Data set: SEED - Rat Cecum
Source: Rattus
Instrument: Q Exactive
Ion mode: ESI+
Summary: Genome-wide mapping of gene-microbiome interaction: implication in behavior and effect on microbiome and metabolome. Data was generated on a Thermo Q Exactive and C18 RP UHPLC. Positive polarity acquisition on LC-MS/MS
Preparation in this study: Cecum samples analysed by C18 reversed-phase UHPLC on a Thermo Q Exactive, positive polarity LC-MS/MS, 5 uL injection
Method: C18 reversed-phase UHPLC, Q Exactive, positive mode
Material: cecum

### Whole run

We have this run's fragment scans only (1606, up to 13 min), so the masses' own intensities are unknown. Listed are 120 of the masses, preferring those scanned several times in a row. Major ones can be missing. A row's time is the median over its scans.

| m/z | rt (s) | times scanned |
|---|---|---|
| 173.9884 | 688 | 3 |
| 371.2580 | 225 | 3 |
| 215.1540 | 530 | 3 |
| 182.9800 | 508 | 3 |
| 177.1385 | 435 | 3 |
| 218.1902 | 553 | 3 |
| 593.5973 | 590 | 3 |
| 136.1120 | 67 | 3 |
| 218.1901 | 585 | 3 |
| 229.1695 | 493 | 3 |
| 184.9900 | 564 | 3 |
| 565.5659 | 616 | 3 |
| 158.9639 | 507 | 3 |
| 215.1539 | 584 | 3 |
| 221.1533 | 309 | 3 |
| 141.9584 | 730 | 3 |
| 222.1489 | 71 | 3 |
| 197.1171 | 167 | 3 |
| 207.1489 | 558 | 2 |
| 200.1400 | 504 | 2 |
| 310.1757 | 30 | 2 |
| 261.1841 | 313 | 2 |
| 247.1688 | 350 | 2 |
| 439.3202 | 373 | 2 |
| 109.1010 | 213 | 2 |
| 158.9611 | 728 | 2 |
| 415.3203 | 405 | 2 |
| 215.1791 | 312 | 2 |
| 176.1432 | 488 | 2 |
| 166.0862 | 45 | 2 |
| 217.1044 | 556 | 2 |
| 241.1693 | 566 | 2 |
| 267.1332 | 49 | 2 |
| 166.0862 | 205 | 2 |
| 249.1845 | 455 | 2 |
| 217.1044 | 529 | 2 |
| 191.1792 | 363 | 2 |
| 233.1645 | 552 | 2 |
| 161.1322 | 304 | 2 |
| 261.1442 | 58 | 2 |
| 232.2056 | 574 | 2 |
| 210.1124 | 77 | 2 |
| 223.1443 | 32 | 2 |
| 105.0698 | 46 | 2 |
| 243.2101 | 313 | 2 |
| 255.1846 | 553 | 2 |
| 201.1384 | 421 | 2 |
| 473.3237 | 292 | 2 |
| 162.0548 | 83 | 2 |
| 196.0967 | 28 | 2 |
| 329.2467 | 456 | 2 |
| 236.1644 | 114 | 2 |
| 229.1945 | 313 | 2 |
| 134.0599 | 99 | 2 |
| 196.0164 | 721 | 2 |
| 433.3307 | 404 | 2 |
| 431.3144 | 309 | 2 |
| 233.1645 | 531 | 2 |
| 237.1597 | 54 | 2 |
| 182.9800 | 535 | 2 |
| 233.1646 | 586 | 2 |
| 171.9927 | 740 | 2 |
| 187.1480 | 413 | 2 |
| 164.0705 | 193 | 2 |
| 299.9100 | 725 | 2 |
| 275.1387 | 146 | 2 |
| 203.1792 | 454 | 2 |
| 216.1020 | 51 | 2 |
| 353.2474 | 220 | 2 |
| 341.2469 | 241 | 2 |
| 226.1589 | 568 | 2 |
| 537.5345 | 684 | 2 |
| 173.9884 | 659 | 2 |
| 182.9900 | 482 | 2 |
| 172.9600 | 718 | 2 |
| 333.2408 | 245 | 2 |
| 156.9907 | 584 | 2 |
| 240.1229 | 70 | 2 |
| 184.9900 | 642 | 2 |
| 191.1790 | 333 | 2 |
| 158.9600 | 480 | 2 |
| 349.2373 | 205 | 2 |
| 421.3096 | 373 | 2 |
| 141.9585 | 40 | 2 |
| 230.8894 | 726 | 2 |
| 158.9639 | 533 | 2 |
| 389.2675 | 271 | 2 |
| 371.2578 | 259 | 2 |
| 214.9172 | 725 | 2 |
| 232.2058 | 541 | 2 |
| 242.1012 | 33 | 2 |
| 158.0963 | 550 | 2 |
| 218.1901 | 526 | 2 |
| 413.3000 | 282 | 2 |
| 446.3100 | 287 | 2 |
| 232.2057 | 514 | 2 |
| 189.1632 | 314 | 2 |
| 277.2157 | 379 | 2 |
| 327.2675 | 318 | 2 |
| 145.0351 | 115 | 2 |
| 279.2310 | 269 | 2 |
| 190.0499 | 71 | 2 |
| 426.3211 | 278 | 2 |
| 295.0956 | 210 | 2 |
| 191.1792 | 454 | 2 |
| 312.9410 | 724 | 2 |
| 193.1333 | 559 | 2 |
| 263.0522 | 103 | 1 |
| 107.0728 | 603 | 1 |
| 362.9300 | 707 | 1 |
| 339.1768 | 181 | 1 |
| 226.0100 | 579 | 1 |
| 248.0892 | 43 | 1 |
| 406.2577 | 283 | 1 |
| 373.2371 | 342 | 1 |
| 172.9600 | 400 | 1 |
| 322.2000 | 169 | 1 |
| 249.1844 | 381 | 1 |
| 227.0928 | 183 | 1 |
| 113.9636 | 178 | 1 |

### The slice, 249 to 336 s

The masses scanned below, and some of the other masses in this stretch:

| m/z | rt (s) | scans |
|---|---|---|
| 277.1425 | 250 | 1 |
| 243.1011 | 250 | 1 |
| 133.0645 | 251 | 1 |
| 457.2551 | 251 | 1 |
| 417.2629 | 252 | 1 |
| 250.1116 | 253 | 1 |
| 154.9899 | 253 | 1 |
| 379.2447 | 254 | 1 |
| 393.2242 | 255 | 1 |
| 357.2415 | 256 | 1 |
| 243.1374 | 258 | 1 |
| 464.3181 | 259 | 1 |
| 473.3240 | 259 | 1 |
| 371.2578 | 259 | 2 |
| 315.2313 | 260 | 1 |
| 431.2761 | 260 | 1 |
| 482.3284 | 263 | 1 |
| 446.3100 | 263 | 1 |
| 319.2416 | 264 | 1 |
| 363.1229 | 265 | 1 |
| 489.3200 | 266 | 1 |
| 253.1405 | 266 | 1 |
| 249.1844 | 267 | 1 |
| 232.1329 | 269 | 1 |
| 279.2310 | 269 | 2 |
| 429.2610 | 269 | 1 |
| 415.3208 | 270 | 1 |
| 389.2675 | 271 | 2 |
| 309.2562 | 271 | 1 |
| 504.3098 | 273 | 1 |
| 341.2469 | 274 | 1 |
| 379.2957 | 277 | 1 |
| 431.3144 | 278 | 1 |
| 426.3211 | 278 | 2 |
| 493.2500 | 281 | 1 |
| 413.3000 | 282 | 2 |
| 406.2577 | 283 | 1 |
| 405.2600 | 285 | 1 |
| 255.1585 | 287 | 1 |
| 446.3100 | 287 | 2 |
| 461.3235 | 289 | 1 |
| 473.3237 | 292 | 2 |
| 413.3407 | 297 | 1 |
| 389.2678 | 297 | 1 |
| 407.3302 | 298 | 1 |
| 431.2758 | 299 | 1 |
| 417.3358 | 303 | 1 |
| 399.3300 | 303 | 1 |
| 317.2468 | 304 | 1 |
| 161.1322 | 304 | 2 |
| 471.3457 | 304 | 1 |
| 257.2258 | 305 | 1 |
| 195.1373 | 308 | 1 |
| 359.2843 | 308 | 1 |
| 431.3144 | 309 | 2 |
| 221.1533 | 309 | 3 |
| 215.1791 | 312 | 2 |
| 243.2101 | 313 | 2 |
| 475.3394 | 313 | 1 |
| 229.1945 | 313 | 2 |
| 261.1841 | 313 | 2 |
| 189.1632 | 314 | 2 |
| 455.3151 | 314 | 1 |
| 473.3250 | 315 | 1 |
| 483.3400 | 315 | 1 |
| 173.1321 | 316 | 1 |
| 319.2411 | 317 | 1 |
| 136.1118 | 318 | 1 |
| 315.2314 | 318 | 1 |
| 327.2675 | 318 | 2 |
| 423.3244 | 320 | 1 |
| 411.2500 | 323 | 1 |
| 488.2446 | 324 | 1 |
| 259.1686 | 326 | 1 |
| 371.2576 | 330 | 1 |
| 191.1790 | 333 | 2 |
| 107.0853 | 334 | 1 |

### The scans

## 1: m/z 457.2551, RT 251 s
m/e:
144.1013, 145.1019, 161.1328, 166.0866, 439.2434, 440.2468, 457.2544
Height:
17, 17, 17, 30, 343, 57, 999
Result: Likely formula C25H38O6 ([M+Na]+, ion C25H38NaO6+). Confidence 0.90.
Assigned peaks: m/z 145.1019 C11H13+; m/z 161.1328 C12H17+; m/z 439.2434 C25H36NaO5+ (H2O lost); m/z 457.2544 precursor

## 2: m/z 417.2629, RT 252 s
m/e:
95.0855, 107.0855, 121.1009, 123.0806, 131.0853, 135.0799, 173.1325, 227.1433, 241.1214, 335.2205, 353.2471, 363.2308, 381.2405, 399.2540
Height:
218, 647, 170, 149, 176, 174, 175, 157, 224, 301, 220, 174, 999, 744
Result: Ion formula C25H37O5+; adduct and structure open. Confidence 0.99.
Assigned peaks: m/z 95.0855 C7H11+; m/z 107.0855 C8H11+; m/z 121.1009 C9H13+; m/z 123.0806 C8H11O+; m/z 131.0853 C10H11+; m/z 135.0799 C9H11O+; m/z 173.1325 C13H17+; m/z 227.1433 C16H19O+; m/z 241.1214 C16H17O2+; m/z 335.2205 C20H31O4+ (C5H6O lost); m/z 353.2471 C24H33O2+ (CH2O2 + H2O lost); m/z 363.2308 C25H31O2+ (3 H2O lost); m/z 381.2405 C25H33O3+ (2 H2O lost); m/z 399.2540 C25H35O4+ (H2O lost)

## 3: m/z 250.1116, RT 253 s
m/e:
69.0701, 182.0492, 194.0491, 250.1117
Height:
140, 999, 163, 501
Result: Tentatively N-(3-methylbut-2-enyl)-2-methylsulfanyl-7H-purin-6-amine, CSc1nc(NCC=C(C)C)c2[nH]cnc2n1 (C11H15N5S, [M+H]+). Confidence 0.62.
Assigned peaks: m/z 69.0701 C5H9+; m/z 182.0492 C6H8N5S+ (C5H8 lost); m/z 194.0491 C7H8N5S+ (C4H8 lost); m/z 250.1117 precursor
Ranked candidates for C11H15N5S [M+H]+: 0.62 N-(3-methylbut-2-enyl)-2-methylsulfanyl-7H-purin-6-amine, CSc1nc(NCC=C(C)C)c2[nH]cnc2n1; 0.38 not listed

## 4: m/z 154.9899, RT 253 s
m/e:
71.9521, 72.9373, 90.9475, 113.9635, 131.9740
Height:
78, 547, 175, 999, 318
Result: Reads as inorganic or metal-containing ion. Confidence 0.80.

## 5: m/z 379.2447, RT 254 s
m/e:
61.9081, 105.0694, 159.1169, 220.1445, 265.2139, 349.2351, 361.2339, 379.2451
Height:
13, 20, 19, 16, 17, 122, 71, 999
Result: Ion formula probably C20H36NaO5+. A better scan would help confirm this. Confidence 0.83.
Assigned peaks: m/z 105.0694 C8H9+; m/z 159.1169 C12H15+; m/z 265.2139 C15H30NaO2+; m/z 349.2351 C19H34NaO4+ (CH2O lost); m/z 361.2339 C20H34NaO4+ (H2O lost); m/z 379.2451 precursor

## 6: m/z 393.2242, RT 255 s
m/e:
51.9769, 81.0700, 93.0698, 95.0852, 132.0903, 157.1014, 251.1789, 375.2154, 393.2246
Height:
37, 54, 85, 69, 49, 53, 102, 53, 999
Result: Likely formula C20H34O6 ([M+Na]+, ion C20H34NaO6+). Confidence 0.75.
Assigned peaks: m/z 81.0700 C6H9+; m/z 93.0698 C7H9+; m/z 95.0852 C7H11+; m/z 157.1014 C12H13+; m/z 251.1789 C19H23+; m/z 375.2154 C20H32NaO5+ (H2O lost); m/z 393.2246 precursor
Ranked candidates for C20H34O6 [M+Na]+: 0.30 TXB2, CCCCCC(O)C=CC1OC(O)CC(O)C1CC=CCCCC(=O)O; 0.05 6-keto-PGF1a, CCCCCC(O)C=CC1C(O)CC(O)C1CC(=O)CCCCC(=O)O; 0.05 19-hydroxyprostaglandin H1, CC(O)CCCC(O)C=CC1C2CC(OO2)C1CCCCCCC(=O)O; 0.60 not listed

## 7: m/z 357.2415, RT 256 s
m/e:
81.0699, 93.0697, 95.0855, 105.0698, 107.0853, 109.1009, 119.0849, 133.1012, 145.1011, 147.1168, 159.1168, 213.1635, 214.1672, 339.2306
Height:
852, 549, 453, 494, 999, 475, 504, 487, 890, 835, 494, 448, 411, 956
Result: Ion formula C23H33O3+; adduct and structure open. Confidence 0.96.
Assigned peaks: m/z 81.0699 C6H9+; m/z 93.0697 C7H9+; m/z 95.0855 C7H11+; m/z 105.0698 C8H9+; m/z 107.0853 C8H11+; m/z 109.1009 C8H13+; m/z 119.0849 C9H11+; m/z 133.1012 C10H13+; m/z 145.1011 C11H13+; m/z 147.1168 C11H15+; m/z 159.1168 C12H15+; m/z 213.1635 C16H21+; m/z 339.2306 C23H31O2+ (H2O lost)

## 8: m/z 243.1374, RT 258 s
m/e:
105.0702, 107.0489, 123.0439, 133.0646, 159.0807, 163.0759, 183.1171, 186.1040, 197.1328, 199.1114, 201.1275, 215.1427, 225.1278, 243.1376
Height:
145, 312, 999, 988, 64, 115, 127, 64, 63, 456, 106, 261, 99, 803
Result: Ion formula C16H19O2+; adduct and structure open. Confidence 1.00.
Assigned peaks: m/z 105.0702 C8H9+; m/z 107.0489 C7H7O+; m/z 123.0439 C7H7O2+; m/z 133.0646 C9H9O+; m/z 159.0807 C11H11O+ (C5H8O lost); m/z 163.0759 C10H11O2+ (C6H8 lost); m/z 183.1171 C14H15+ (C2H4O2 lost); m/z 197.1328 C15H17+ (CH2O2 lost); m/z 199.1114 C14H15O+ (C2H4O lost); m/z 201.1275 C14H17O+ (C2H2O lost); m/z 215.1427 C15H19O+ (CO lost); m/z 225.1278 C16H17O+ (H2O lost); m/z 243.1376 precursor

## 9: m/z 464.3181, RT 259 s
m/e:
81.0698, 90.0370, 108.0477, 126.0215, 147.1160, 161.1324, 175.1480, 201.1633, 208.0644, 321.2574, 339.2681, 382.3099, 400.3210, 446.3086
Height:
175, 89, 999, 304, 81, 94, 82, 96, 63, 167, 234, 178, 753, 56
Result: Ion formula probably C27H46NO3S+. Confidence 0.75.
Assigned peaks: m/z 81.0698 C6H9+; m/z 90.0370 C3H8NS+; m/z 108.0477 C3H10NOS+; m/z 126.0215 C2H8NO3S+; m/z 147.1160 C11H15+; m/z 161.1324 C12H17+; m/z 175.1480 C13H19+; m/z 201.1633 C15H21+; m/z 321.2574 C24H33+; m/z 339.2681 C24H35O+; m/z 382.3099 C26H40NO+; m/z 400.3210 C26H42NO2+ (CH4OS lost); m/z 446.3086 C27H44NO2S+ (H2O lost)
Ranked candidates for C27H47NO4S [M+H-H2O]+: 0.17 CC(CCC(=O)NCCS(C)=O)C1CCC2C3C(O)CC4CC(O)CCC4(C)C3CCC12C; 0.12 CC(CCC(=O)NCCS(C)=O)C1CCC2C3CC(O)C4CC(O)CCC4(C)C3CCC12C (in silico); 0.71 not listed

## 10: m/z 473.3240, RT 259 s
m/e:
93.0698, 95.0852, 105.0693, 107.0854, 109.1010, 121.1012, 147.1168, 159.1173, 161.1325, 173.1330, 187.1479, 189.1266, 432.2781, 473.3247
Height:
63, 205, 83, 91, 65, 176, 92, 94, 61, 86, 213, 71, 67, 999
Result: Ion formula probably C29H45O5+. A better scan would help confirm this. Confidence 0.76.
Assigned peaks: m/z 93.0698 C7H9+; m/z 95.0852 C7H11+; m/z 105.0693 C8H9+; m/z 107.0854 C8H11+; m/z 109.1010 C8H13+; m/z 121.1012 C9H13+; m/z 147.1168 C11H15+; m/z 159.1173 C12H15+; m/z 161.1325 C12H17+; m/z 173.1330 C13H17+; m/z 187.1479 C14H19+; m/z 189.1266 C13H17O+; m/z 473.3247 precursor

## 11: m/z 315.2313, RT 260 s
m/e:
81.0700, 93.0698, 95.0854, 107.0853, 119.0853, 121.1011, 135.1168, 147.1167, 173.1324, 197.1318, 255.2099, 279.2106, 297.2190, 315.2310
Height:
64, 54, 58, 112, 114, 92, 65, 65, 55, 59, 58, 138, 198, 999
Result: Ion formula C21H31O2+; adduct and structure open. Confidence 1.00.
Assigned peaks: m/z 81.0700 C6H9+; m/z 93.0698 C7H9+; m/z 95.0854 C7H11+; m/z 107.0853 C8H11+; m/z 119.0853 C9H11+; m/z 121.1011 C9H13+; m/z 135.1168 C10H15+; m/z 147.1167 C11H15+; m/z 173.1324 C13H17+; m/z 197.1318 C15H17+; m/z 255.2099 C19H27+ (C2H4O2 lost); m/z 279.2106 C21H27+ (2 H2O lost); m/z 315.2310 precursor

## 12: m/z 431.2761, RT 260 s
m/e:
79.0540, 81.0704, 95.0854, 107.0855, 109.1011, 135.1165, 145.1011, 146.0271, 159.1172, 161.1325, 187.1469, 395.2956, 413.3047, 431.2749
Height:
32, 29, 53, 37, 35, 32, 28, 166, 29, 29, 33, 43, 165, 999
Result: Ion formula probably C24H40NaO5+.

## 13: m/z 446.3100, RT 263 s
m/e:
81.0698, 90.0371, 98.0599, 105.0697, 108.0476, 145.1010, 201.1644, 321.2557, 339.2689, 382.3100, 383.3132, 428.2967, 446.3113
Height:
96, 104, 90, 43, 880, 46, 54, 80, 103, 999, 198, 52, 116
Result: Small ions: 98.0599 C5H8NO+, 81.0698 C6H9+.

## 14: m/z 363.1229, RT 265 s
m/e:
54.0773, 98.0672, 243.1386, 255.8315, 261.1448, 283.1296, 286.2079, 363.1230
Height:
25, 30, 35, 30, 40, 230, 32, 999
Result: No confident match or formula.

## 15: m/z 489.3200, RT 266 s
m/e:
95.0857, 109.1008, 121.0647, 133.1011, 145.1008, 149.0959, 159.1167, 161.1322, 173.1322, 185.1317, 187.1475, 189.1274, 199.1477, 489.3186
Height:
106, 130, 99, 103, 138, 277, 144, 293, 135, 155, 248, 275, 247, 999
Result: Ion formula probably C29H45O6+. Confidence 0.61.
Assigned peaks: m/z 95.0857 C7H11+; m/z 109.1008 C8H13+; m/z 121.0647 C8H9O+; m/z 133.1011 C10H13+; m/z 145.1008 C11H13+; m/z 149.0959 C10H13O+; m/z 159.1167 C12H15+; m/z 161.1322 C12H17+; m/z 173.1322 C13H17+; m/z 185.1317 C14H17+; m/z 187.1475 C14H19+; m/z 189.1274 C13H17O+; m/z 199.1477 C15H19+; m/z 489.3186 precursor

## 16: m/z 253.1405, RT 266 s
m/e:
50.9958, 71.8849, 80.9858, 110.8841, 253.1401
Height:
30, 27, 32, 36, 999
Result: Ion formula probably C12H22NaO4+.

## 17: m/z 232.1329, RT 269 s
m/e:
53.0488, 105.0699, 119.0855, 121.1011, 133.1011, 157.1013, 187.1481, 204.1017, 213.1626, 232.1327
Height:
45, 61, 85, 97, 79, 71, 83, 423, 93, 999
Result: Tentatively 7-Diethylamino-4-methylcoumarin, CCN(CC)c1ccc2c(C)cc(=O)oc2c1 (C14H17NO2, [M+H]+). Confidence 0.64.
Assigned peaks: m/z 105.0699 C8H9+; m/z 119.0855 C9H11+; m/z 121.1011 C9H13+; m/z 133.1011 C10H13+ (C4H5NO2 lost); m/z 157.1013 C12H13+ (C2H5NO2 lost); m/z 204.1017 C12H14NO2+ (C2H4 lost); m/z 232.1327 precursor
Ranked candidates for C14H17NO2 [M+H]+: 0.64 7-Diethylamino-4-methylcoumarin, CCN(CC)c1ccc2c(C)cc(=O)oc2c1; 0.36 not listed

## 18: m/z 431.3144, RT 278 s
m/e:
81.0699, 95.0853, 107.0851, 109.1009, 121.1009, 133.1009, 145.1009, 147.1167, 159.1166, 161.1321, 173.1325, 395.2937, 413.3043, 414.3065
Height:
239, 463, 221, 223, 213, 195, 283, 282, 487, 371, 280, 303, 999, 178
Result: Ion formula C27H43O4+; adduct and structure open. Confidence 1.00. Likely class: Steroids and steroid derivatives.
Assigned peaks: m/z 81.0699 C6H9+; m/z 95.0853 C7H11+; m/z 107.0851 C8H11+; m/z 109.1009 C8H13+; m/z 121.1009 C9H13+; m/z 133.1009 C10H13+; m/z 145.1009 C11H13+; m/z 147.1167 C11H15+; m/z 159.1166 C12H15+; m/z 161.1321 C12H17+; m/z 173.1325 C13H17+; m/z 395.2937 C27H39O2+ (2 H2O lost); m/z 413.3043 C27H41O3+ (H2O lost)

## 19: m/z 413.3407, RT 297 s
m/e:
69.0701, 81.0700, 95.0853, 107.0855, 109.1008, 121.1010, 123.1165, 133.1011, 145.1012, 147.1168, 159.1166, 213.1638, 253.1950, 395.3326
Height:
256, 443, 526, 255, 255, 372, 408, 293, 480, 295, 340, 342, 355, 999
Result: Ion formula C28H45O2+; adduct and structure open. Confidence 1.00.
Assigned peaks: m/z 69.0701 C5H9+; m/z 81.0700 C6H9+; m/z 95.0853 C7H11+; m/z 107.0855 C8H11+; m/z 109.1008 C8H13+; m/z 121.1010 C9H13+; m/z 123.1165 C9H15+; m/z 133.1011 C10H13+; m/z 145.1012 C11H13+; m/z 147.1168 C11H15+; m/z 159.1166 C12H15+; m/z 213.1638 C16H21+; m/z 253.1950 C19H25+
Ranked candidates for C28H44O2 [M+H]+: 0.11 1alpha-hydroxyvitamin D2, C=C1C(=CC=C2CCCC3(C)C2CCC3C(C)C=CC(C)C(C)C)CC(O)CC1O; 0.05 3beta-hydroxyergosta-8,24(28)-dien-7-one, C=C(CCC(C)C1CCC2C3=C(CCC21C)C1(C)CCC(O)CC1CC3=O)C(C)C; 0.84 not listed

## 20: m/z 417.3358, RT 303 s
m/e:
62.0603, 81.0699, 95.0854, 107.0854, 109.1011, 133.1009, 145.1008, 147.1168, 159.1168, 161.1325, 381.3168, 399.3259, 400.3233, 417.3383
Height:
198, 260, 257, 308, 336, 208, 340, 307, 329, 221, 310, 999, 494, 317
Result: Likely formula C27H48O5 ([M+H-2H2O]+, ion C27H45O3+). Confidence 0.88.
Assigned peaks: m/z 81.0699 C6H9+; m/z 95.0854 C7H11+; m/z 107.0854 C8H11+; m/z 109.1011 C8H13+; m/z 133.1009 C10H13+; m/z 145.1008 C11H13+; m/z 147.1168 C11H15+; m/z 159.1168 C12H15+; m/z 161.1325 C12H17+; m/z 399.3259 C27H43O2+ (H2O lost); m/z 417.3383 precursor
Ranked candidates for C27H48O5 [M+H-2H2O]+: 0.06 CC(CO)CC(O)CC(C)C1CCC2C3C(O)CC4CC(O)CCC4(C)C3CC(O)C12C; 0.05 Latimerol, CC(CCCC(CO)CO)C1CCC2C3C(O)CC4CC(O)CCC4(C)C3CC(O)C12C; 0.04 5beta-Bufol, CC(CCCC(C)(O)CO)C1CCC2C3C(O)CC4CC(O)CCC4(C)C3CC(O)C12C; 0.85 not listed

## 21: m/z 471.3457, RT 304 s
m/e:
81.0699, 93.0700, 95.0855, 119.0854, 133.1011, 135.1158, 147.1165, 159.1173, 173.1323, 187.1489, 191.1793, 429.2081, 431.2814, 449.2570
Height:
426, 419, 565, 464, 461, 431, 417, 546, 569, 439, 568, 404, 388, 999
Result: Ion formula C30H47O4+; adduct and structure open. Confidence 0.98.
Assigned peaks: m/z 81.0699 C6H9+; m/z 93.0700 C7H9+; m/z 95.0855 C7H11+; m/z 119.0854 C9H11+; m/z 133.1011 C10H13+; m/z 135.1158 C10H15+; m/z 147.1165 C11H15+; m/z 159.1173 C12H15+; m/z 173.1323 C13H17+; m/z 187.1489 C14H19+; m/z 191.1793 C14H23+

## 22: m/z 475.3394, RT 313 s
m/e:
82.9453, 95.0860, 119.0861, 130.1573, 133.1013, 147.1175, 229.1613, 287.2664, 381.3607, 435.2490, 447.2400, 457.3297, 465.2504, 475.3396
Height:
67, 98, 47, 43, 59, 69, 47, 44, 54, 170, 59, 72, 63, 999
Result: Mass differences fit H2O to 457.3297. Small ions: 133.1013 C10H13+, 119.0861 C9H11+, 95.0860 C7H11+.

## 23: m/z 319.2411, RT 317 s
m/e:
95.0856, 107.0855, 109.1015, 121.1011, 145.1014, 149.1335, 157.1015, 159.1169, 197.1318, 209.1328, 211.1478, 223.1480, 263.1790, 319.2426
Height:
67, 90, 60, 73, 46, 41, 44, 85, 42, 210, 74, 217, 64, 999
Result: Ion formula probably C24H31+. A better scan would help confirm this. Confidence 0.69.
Assigned peaks: m/z 95.0856 C7H11+; m/z 107.0855 C8H11+; m/z 109.1015 C8H13+; m/z 121.1011 C9H13+; m/z 145.1014 C11H13+; m/z 157.1015 C12H13+; m/z 159.1169 C12H15+; m/z 197.1318 C15H17+; m/z 209.1328 C16H17+; m/z 211.1478 C16H19+; m/z 223.1480 C17H19+ (C7H12 lost); m/z 263.1790 C20H23+ (C4H8 lost); m/z 319.2426 precursor

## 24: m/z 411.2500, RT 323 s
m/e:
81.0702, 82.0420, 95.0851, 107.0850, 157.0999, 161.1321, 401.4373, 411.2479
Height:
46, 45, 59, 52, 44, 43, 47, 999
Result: Ion formula probably C24H36NaO4+. Confidence 0.71.
Assigned peaks: m/z 81.0702 C6H9+; m/z 95.0851 C7H11+; m/z 107.0850 C8H11+; m/z 161.1321 C12H17+; m/z 411.2479 precursor
Ranked candidates for C24H36O4 [M+Na]+: 0.23 7alpha-hydroxy-3-oxochol-4-en-24-oate, CC(CCC(=O)O)C1CCC2C3C(O)CC4=CC(=O)CCC4(C)C3CCC12C; 0.04 3beta-Hydroxy-7-oxochol-5-en-24-oic Acid, CC(CCC(=O)O)C1CCC2C3C(=O)C=C4CC(O)CCC4(C)C3CCC12C; 0.73 not listed

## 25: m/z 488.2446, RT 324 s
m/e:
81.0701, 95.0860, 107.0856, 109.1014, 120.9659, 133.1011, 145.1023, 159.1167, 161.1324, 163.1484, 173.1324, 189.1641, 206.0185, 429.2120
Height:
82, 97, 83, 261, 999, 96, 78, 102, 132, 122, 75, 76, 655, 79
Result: Small ions: 173.1324 C13H17+, 163.1484 C12H19+, 161.1324 C12H17+, 159.1167 C12H15+, 133.1011 C10H13+, 109.1014 C8H13+, 107.0856 C8H11+, 95.0860 C7H11+, 81.0701 C6H9+.

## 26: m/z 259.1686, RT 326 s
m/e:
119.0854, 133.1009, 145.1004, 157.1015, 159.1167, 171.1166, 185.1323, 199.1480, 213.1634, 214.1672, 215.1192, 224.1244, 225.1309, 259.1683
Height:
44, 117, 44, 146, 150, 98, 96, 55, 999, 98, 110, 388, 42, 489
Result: Ion formula C17H23O2+; adduct and structure open. Confidence 1.00.
Assigned peaks: m/z 119.0854 C9H11+; m/z 133.1009 C10H13+; m/z 145.1004 C11H13+; m/z 157.1015 C12H13+; m/z 159.1167 C12H15+; m/z 171.1166 C13H15+ (C4H8O2 lost); m/z 185.1323 C14H17+ (C3H6O2 lost); m/z 199.1480 C15H19+ (C2H4O2 lost); m/z 213.1634 C16H21+ (CH2O2 lost); m/z 259.1683 precursor
Ranked candidates for C17H22O2 [M+H]+: 0.10 C=C1CCC2C(OC(=O)C23CC3C)C2C(=C)CCC12; 0.90 not listed

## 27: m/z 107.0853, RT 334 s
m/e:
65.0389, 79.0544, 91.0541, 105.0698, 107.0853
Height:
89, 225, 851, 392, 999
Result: Ion formula C8H11+; adduct and structure open. Confidence 1.00.
Assigned peaks: m/z 65.0389 C5H5+ (C3H6 lost); m/z 79.0544 C6H7+ (C2H4 lost); m/z 91.0541 C7H7+ (CH4 lost); m/z 107.0853 precursor

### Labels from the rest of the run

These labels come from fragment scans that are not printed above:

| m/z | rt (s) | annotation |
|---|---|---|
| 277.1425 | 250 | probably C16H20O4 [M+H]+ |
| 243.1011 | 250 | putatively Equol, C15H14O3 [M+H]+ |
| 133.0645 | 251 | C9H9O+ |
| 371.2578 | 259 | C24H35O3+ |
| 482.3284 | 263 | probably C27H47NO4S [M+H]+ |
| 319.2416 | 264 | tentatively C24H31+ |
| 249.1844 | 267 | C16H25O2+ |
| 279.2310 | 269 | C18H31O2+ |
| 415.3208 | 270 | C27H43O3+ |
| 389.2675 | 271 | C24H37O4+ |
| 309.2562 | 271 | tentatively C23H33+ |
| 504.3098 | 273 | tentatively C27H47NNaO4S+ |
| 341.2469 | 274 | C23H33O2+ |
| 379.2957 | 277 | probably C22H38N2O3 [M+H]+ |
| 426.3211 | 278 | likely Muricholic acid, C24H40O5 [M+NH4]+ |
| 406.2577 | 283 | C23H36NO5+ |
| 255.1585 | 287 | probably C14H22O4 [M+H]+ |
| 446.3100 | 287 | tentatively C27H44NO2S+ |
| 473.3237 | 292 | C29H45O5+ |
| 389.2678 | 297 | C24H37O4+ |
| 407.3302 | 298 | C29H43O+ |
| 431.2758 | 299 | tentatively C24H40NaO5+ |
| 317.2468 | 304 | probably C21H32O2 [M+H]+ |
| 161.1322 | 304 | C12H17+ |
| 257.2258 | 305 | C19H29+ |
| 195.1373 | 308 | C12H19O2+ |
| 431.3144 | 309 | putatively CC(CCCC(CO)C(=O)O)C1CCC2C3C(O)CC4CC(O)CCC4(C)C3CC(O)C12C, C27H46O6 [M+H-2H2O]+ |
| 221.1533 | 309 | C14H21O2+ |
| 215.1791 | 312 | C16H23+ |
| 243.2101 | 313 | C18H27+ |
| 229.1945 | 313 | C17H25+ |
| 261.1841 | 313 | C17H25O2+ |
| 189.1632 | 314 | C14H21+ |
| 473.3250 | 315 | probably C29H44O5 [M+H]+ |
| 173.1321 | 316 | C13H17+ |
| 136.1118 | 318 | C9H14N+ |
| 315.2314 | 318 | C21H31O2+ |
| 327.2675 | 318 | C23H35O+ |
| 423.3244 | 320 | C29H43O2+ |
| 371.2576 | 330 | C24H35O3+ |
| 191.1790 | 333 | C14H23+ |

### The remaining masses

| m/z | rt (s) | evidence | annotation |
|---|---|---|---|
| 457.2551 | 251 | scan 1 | probably C25H38O6 [M+Na]+ |
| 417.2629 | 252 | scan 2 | C25H37O5+ |
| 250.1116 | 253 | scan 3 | tentatively N-(3-methylbut-2-enyl)-2-methylsulfanyl-7H-purin-6-amine, C11H15N5S [M+H]+ |
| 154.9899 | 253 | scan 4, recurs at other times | probably an inorganic or metal-containing ion (perhaps background, or a peak's tail) |
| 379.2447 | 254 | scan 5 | tentatively C20H36NaO5+ |
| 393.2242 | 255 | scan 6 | probably C20H34O6 [M+Na]+ |
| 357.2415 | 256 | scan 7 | C23H33O3+ |
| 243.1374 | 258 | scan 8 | C16H19O2+ |
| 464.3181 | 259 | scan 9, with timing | probably [M+H-H2O]+ of the molecule that gives 482.3284 (C27H47NO4S) |
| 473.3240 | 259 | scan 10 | tentatively C29H45O5+ |
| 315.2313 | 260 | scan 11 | C21H31O2+ |
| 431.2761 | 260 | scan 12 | tentatively C24H40NaO5+ |
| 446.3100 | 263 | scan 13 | unknown |
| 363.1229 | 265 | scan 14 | unknown |
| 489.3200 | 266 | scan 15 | tentatively C29H45O6+ |
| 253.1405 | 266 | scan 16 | tentatively C12H22NaO4+ |
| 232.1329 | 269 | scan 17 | tentatively 7-Diethylamino-4-methylcoumarin, C14H17NO2 [M+H]+, usually a lab contaminant |
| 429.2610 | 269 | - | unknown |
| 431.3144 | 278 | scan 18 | C27H43O4+ |
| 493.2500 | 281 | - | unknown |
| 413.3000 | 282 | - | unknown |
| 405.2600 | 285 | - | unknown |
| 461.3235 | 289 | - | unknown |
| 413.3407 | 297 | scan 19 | C28H45O2+ |
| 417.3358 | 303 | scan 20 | probably C27H48O5 [M+H-2H2O]+ |
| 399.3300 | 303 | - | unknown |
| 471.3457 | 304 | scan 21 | C30H47O4+ |
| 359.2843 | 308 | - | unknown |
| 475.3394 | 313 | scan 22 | unknown |
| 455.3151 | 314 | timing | probably [M+H-H2O]+ of the molecule that gives 473.3250 (C29H44O5) |
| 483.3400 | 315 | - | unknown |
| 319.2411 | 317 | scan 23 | tentatively C24H31+ |
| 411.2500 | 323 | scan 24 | tentatively C24H36NaO4+ |
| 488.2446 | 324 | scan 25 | unknown |
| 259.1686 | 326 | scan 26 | C17H23O2+ |
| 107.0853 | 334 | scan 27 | C8H11+ |

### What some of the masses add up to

- At 263 s, 2 masses probably come from one molecule, C27H47NO4S: 482.3284 [M+H]+ and 464.3181 [M+H-H2O]+.
- At 315 s, 2 masses probably come from one molecule, C29H44O5: 473.3250 [M+H]+ and 455.3151 [M+H-H2O]+.